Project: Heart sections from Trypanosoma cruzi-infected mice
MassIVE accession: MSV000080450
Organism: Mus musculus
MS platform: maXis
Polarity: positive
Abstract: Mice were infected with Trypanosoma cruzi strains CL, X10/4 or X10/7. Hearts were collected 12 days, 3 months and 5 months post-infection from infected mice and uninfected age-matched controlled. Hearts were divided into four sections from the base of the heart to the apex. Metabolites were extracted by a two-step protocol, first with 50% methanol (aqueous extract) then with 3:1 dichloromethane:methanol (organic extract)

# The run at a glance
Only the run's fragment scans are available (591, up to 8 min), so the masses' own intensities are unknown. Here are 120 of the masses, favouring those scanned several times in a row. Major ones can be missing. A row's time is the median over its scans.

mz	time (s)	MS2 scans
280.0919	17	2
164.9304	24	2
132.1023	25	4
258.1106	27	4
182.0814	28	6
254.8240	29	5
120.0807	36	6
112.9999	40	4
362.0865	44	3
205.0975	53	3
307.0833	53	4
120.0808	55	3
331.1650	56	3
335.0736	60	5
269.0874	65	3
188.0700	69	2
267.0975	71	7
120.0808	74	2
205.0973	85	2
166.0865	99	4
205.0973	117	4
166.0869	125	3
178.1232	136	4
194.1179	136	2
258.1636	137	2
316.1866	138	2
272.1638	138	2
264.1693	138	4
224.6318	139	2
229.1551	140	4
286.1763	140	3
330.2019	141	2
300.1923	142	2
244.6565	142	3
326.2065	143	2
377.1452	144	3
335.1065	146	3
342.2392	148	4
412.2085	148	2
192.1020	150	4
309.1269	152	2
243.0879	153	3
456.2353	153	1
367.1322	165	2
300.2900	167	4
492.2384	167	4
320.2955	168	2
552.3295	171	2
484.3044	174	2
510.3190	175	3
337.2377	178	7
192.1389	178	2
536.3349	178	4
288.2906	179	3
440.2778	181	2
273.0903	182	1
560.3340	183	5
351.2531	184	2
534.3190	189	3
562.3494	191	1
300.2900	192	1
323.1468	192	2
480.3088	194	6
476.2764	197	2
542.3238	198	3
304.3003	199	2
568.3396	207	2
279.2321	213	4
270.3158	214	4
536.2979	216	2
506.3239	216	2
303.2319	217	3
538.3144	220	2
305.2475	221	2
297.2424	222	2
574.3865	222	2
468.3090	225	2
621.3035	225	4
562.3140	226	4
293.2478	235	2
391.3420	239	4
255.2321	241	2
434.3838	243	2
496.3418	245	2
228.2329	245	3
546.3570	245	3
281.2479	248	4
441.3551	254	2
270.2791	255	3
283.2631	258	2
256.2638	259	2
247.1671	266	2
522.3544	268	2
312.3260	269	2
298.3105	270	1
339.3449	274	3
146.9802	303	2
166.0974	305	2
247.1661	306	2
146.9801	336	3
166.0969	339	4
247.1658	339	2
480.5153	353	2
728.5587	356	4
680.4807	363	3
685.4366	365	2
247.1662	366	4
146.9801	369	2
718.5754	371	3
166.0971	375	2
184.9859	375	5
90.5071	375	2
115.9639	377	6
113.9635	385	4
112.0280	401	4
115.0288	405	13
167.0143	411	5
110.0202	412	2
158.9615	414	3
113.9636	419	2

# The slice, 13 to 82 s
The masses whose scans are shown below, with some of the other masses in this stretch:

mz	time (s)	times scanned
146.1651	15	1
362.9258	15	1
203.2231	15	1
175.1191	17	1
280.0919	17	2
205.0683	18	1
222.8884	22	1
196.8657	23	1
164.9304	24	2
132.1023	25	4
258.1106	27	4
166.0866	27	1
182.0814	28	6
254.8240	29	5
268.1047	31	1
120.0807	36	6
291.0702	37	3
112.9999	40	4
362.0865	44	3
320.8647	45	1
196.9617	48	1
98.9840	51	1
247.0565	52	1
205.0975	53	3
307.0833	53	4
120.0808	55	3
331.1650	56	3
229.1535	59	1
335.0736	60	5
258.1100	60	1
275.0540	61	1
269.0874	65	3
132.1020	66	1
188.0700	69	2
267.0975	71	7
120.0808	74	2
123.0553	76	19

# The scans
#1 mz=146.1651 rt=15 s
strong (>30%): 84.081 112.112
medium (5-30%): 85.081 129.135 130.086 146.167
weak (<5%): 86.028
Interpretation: Ion formula C7H20N3+; adduct and structure open. Much of the strong signal is not assigned to this ion.

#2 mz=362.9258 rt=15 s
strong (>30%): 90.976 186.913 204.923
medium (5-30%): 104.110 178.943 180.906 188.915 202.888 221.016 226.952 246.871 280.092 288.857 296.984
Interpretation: Reads as salt cluster ion. A better scan would help confirm this.

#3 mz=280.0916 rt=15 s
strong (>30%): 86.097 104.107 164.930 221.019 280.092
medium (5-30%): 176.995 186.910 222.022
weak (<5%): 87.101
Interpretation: Tentatively Glycero-3-phosphocholine, C[N+](C)(C)CCOP(=O)([O-])OCC(O)CO (C8H20NO6P, [M+Na]+). Class: Glycerophospholipids.
Chance of each structure for C8H20NO6P [M+Na]+: Glycero-3-phosphocholine, C[N+](C)(C)CCOP(=O)([O-])OCC(O)CO, p=0.61; beta-glycerylphosphocholine, C[N+](C)(C)CCOP(=O)([O-])OC(CO)CO, p=0.07; something else, p=0.32
Peak assignments: m/z 86.097 C5H12N+; m/z 104.107 C5H14NO+; m/z 221.019 C5H11NaO6P+ loss of C3H9N; m/z 280.092 precursor

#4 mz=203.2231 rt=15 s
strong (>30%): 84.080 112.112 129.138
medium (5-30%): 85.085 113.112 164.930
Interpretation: [M+H]+ of C10H26N4, probably Spermine, NCCCNCCCCNCCCN.
Chance of each structure for C10H26N4 [M+H]+: Spermine, NCCCNCCCCNCCCN, p=0.89; something else, p=0.11
Peak assignments: m/z 84.080 C5H10N+; m/z 129.138 C7H17N2+ (*CCCCNCCCN)

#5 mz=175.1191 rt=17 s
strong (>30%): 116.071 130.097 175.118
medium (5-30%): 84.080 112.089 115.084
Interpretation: Tentatively Arginine, NC(N)=NCCCC(N)C(=O)O (C6H14N4O2, [M+H]+).
Chance of each structure for C6H14N4O2 [M+H]+: Arginine, NC(N)=NCCCC(N)C(=O)O, p=0.56; [1-amino-4-(diaminomethylideneamino)butyl] formate, NC(N)=NCCCC(N)OC=O, p=0.04; 3-amino-5-(diaminomethylideneamino)pentanoic acid, N=C(N)NCCC(N)CC(=O)O, p=0.03; something else, p=0.37
Peak assignments: m/z 84.080 C5H10N+ loss of CH5N3O2; m/z 116.071 C5H10NO2+ loss of CH5N3; m/z 130.097 C5H12N3O+ loss of CH3NO; m/z 175.118 precursor

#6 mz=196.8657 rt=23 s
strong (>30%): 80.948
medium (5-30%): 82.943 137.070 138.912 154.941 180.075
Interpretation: Reads as inorganic or metal-containing ion.

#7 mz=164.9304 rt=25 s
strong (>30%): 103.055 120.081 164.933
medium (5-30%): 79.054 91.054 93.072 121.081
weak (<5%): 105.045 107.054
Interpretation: Unassigned.

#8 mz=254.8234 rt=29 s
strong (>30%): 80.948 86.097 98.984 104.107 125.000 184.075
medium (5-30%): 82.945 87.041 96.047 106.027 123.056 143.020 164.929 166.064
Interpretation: Unknown.

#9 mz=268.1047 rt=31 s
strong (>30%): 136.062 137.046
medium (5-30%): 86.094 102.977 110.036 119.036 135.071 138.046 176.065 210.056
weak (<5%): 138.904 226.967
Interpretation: [M+H]+ of C10H13N5O4, probably Adenosine, Nc1ncnc2c1ncn2C1OC(CO)C(O)C1O. Class: Purine nucleosides.
Chance of each structure for C10H13N5O4 [M+H]+: Adenosine, Nc1ncnc2c1ncn2C1OC(CO)C(O)C1O, p=0.77; something else, p=0.23
Peak assignments: m/z 110.036 C4H4N3O+; m/z 119.036 C5H3N4+; m/z 136.062 C5H6N5+ protonated adenine; m/z 137.046 C5H5N4O+; m/z 176.065 C5H10N3O4+ loss of C5H4N2

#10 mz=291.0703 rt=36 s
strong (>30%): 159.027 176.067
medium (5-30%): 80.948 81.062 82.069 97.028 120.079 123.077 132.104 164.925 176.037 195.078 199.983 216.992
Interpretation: Tentatively Inosine, O=c1nc[nH]c2c1ncn2C1OC(CO)C(O)C1O (C10H12N4O5, [M+Na]+). A better scan would help confirm this.
Chance of each structure for C10H12N4O5 [M+Na]+: Inosine, O=c1nc[nH]c2c1ncn2C1OC(CO)C(O)C1O, p=0.65; Allopurinol riboside, OCC1OC(n2ncc3c(O)ncnc32)C(O)C1O, p=0.03; something else, p=0.32
Peak assignments: m/z 97.028 C5H5O2+; m/z 159.027 C5H4N4NaO+; m/z 195.078 C9H11N2O3+ loss of CHN2NaO2

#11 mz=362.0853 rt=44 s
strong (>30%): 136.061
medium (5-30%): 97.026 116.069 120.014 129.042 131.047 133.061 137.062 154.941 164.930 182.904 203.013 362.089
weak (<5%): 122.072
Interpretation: C11H17N5O7P+; most likely C11H16N5O7P as [M+H]+. No structure assigned. A better scan would help confirm this.
Chance of each structure for C11H16N5O7P [M+H]+: COP(=O)(O)OCC1OC(n2cnc3c(N)ncnc32)C(O)C1O, p=0.15; 2'-O-methyladenosine 5'-monophosphate, COC1C(O)C(COP(=O)(O)O)OC1n1cnc2c(N)ncnc21, p=0.08; COC1C(COP(=O)(O)O)OC(n2cnc3c(N)ncnc32)C1O, p=0.06; COC1C(O)C(OCP(=O)(O)O)OC1n1cnc2c(N)ncnc21, p=0.03; something else, p=0.68
Peak assignments: m/z 133.061 C4H9N2O3+; m/z 362.089 precursor

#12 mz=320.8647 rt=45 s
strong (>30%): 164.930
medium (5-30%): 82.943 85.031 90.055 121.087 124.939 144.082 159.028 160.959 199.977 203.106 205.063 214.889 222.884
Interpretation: Low-mass fragments fit 90.055 C3H8NO2+.

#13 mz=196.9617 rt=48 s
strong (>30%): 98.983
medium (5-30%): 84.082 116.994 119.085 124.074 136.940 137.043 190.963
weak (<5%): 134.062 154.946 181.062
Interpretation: Reads as inorganic or metal-containing ion.

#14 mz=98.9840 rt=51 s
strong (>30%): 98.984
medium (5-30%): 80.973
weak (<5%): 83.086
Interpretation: Best ion formula, uncertain: H4O4P+. May be an in-source fragment.
Peak assignments: m/z 80.973 H2O3P+ loss of H2O; m/z 98.984 precursor

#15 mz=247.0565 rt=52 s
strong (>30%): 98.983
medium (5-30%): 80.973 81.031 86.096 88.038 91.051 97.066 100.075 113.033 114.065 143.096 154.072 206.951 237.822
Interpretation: Low-mass fragments fit 114.065 C4H8N3O+, 113.033 C4H5N2O2+, 97.066 C6H9O+, 88.038 C3H6NO2+, 86.096 C5H12N+.

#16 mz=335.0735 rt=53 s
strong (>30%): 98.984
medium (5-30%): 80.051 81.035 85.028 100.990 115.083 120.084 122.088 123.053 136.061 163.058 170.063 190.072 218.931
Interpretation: Best ion formula, uncertain: C9H20O11P+.
Chance of each structure for C9H19O11P [M+H]+: O=P(O)(O)OCC(CO)OC1OC(CO)C(O)C(O)C1O, p=0.05; 1-galactosyl-glycerol 3-phosphate, O=P(O)(O)OCC(O)COC1OC(CO)C(O)C(O)C1O, p=0.04; O=P(O)(O)OCC(O)C(O)C1OC(CO)C(O)C(O)C1O, p=0.04; something else, p=0.87
Peak assignments: m/z 81.035 C5H5O+; m/z 85.028 C4H5O2+; m/z 98.984 H4O4P+

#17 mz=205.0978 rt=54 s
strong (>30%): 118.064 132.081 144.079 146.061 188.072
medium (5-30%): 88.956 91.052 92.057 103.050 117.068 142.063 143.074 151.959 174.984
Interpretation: Tentatively Tryptophan, NC(Cc1c[nH]c2ccccc12)C(=O)O (C11H12N2O2, [M+H]+).
Chance of each structure for C11H12N2O2 [M+H]+: Tryptophan, NC(Cc1c[nH]c2ccccc12)C(=O)O, p=0.68; something else, p=0.32
Peak assignments: m/z 103.050 C3H7N2O2+; m/z 117.068 C9H9+ loss of C2H4N2O2; m/z 118.064 C8H8N+ loss of C3H5NO2; m/z 132.081 C9H10N+ loss of C2H3NO2; m/z 146.061 C9H8NO+ loss of C2H5NO; m/z 188.072 C11H10NO2+ loss of NH3

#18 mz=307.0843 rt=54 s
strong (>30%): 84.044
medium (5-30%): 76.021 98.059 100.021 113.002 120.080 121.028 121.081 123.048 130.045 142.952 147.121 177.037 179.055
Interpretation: Unknown.

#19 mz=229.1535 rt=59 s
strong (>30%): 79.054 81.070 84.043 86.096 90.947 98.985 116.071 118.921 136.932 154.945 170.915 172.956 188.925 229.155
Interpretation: Best ion formula, uncertain: C11H21N2O3+. A better scan would help confirm this. Much of the strong signal is not assigned to this ion.

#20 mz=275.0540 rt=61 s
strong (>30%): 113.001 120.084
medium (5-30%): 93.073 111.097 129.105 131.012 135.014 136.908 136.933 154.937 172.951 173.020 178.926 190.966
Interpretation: Losses from the precursor: C6H10O5 to 113.001.

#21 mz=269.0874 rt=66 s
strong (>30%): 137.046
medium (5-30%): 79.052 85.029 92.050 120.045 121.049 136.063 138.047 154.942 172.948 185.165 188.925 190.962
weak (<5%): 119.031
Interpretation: C10H13N4O5+; most likely C10H12N4O5 as [M+H]+. No structure assigned.
Chance of each structure for C10H12N4O5 [M+H]+: Allopurinol riboside, OCC1OC(n2ncc3c(O)ncnc32)C(O)C1O, p=0.28; Inosine, O=c1nc[nH]c2c1ncn2C1OC(CO)C(O)C1O, p=0.06; something else, p=0.66
Peak assignments: m/z 85.029 C4H5O2+; m/z 92.050 C6H6N+; m/z 120.045 C7H6NO+; m/z 137.046 C5H5N4O+

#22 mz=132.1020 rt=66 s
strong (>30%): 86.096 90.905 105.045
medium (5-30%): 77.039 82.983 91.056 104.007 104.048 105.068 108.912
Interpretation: C6H14NO2+; most likely C6H13NO2 as [M+H]+. No structure assigned. Much of the strong signal is not assigned to this ion.

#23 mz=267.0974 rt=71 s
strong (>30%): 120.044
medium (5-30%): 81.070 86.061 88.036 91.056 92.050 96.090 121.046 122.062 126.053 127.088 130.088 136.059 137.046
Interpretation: Best ion formula, uncertain: C12H15N2O5+.
Chance of each structure for C12H14N2O5 [M+H]+: Aminobenzoyl-glutamate, Nc1ccc(C(=O)NC(CCC(=O)O)C(=O)O)cc1, p=0.11; something else, p=0.89
Peak assignments: m/z 81.070 C6H9+; m/z 86.061 C4H8NO+; m/z 91.056 C7H7+; m/z 92.050 C6H6N+; m/z 120.044 C7H6NO+; m/z 127.088 C6H11N2O+; m/z 136.059 C4H10NO4+

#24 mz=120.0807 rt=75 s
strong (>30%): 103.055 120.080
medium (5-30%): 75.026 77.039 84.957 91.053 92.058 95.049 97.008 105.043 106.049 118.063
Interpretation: Ion formula C8H10N+; adduct and structure open. A better scan would help confirm this.
Peak assignments: m/z 77.039 C6H5+ loss of C2H5N; m/z 103.055 C8H7+ loss of NH3; m/z 120.080 precursor

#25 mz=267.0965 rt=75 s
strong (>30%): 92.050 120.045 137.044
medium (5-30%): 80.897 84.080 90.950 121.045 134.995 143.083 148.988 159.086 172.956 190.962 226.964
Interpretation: C12H15N2O5+; most likely C12H14N2O5 as [M+H]+. No structure assigned. A better scan would help confirm this.
Chance of each structure for C12H14N2O5 [M+H]+: Aminobenzoyl-glutamate, Nc1ccc(C(=O)NC(CCC(=O)O)C(=O)O)cc1, p=0.35; something else, p=0.65
Peak assignments: m/z 84.080 C5H10N+; m/z 92.050 C6H6N+; m/z 120.045 C7H6NO+; m/z 137.044 C4H9O5+

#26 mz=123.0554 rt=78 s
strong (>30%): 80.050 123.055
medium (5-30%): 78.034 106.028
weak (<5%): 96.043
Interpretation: [M+H]+ of C6H6N2O, probably Nicotinamide, NC(=O)c1cccnc1.
Chance of each structure for C6H6N2O [M+H]+: Nicotinamide, NC(=O)c1cccnc1, p=0.90; something else, p=0.10
Peak assignments: m/z 78.034 C5H4N+ loss of CH3NO; m/z 80.050 C5H6N+ loss of HNCO; m/z 106.028 C6H4NO+ loss of NH3; m/z 123.055 precursor

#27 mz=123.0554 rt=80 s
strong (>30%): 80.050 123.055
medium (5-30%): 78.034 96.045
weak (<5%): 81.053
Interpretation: [M+H]+ of C6H6N2O, probably Nicotinamide, NC(=O)c1cccnc1.
Chance of each structure for C6H6N2O [M+H]+: Nicotinamide, NC(=O)c1cccnc1, p=0.90; something else, p=0.10
Peak assignments: m/z 78.034 C5H4N+ loss of CH3NO; m/z 80.050 C5H6N+ loss of HNCO; m/z 96.045 C5H6NO+ loss of HCN; m/z 123.055 precursor

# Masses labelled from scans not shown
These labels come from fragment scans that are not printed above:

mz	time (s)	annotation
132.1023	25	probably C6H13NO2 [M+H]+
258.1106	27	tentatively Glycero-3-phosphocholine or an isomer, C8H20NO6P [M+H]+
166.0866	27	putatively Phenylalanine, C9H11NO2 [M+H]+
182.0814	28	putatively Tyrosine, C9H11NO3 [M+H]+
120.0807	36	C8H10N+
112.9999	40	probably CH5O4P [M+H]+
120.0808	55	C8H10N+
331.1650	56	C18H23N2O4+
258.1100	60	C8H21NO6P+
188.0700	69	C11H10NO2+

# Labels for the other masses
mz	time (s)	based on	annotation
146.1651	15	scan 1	probably C7H20N3+ (the spectrum may be mixed)
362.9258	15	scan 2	probably a salt cluster ion
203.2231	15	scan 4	likely Spermine, C10H26N4 [M+H]+
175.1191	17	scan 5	tentatively Arginine, C6H14N4O2 [M+H]+
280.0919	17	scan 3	tentatively Glycero-3-phosphocholine, C8H20NO6P [M+Na]+
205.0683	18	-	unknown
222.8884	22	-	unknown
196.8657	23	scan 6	probably an inorganic or metal-containing ion
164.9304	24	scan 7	unknown
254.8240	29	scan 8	unknown
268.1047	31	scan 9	likely Adenosine, C10H13N5O4 [M+H]+
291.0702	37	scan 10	tentatively Inosine, C10H12N4O5 [M+Na]+
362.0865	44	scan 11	probably C11H16N5O7P [M+H]+
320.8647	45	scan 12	unknown
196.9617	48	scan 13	probably an inorganic or metal-containing ion
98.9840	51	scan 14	tentatively H4O4P+
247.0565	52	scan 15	unknown
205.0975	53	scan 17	tentatively Tryptophan, C11H12N2O2 [M+H]+
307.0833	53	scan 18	unknown
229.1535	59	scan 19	tentatively C11H21N2O3+ (the spectrum may be mixed)
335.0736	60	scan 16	tentatively C9H20O11P+
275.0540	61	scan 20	unknown
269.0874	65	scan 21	probably C10H12N4O5 [M+H]+
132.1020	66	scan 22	probably C6H13NO2 [M+H]+ (the spectrum may be mixed)
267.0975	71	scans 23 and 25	probably C12H14N2O5 [M+H]+
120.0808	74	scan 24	probably C8H10N+
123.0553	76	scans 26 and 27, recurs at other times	likely Nicotinamide, C6H6N2O [M+H]+ (perhaps background, or a peak's tail)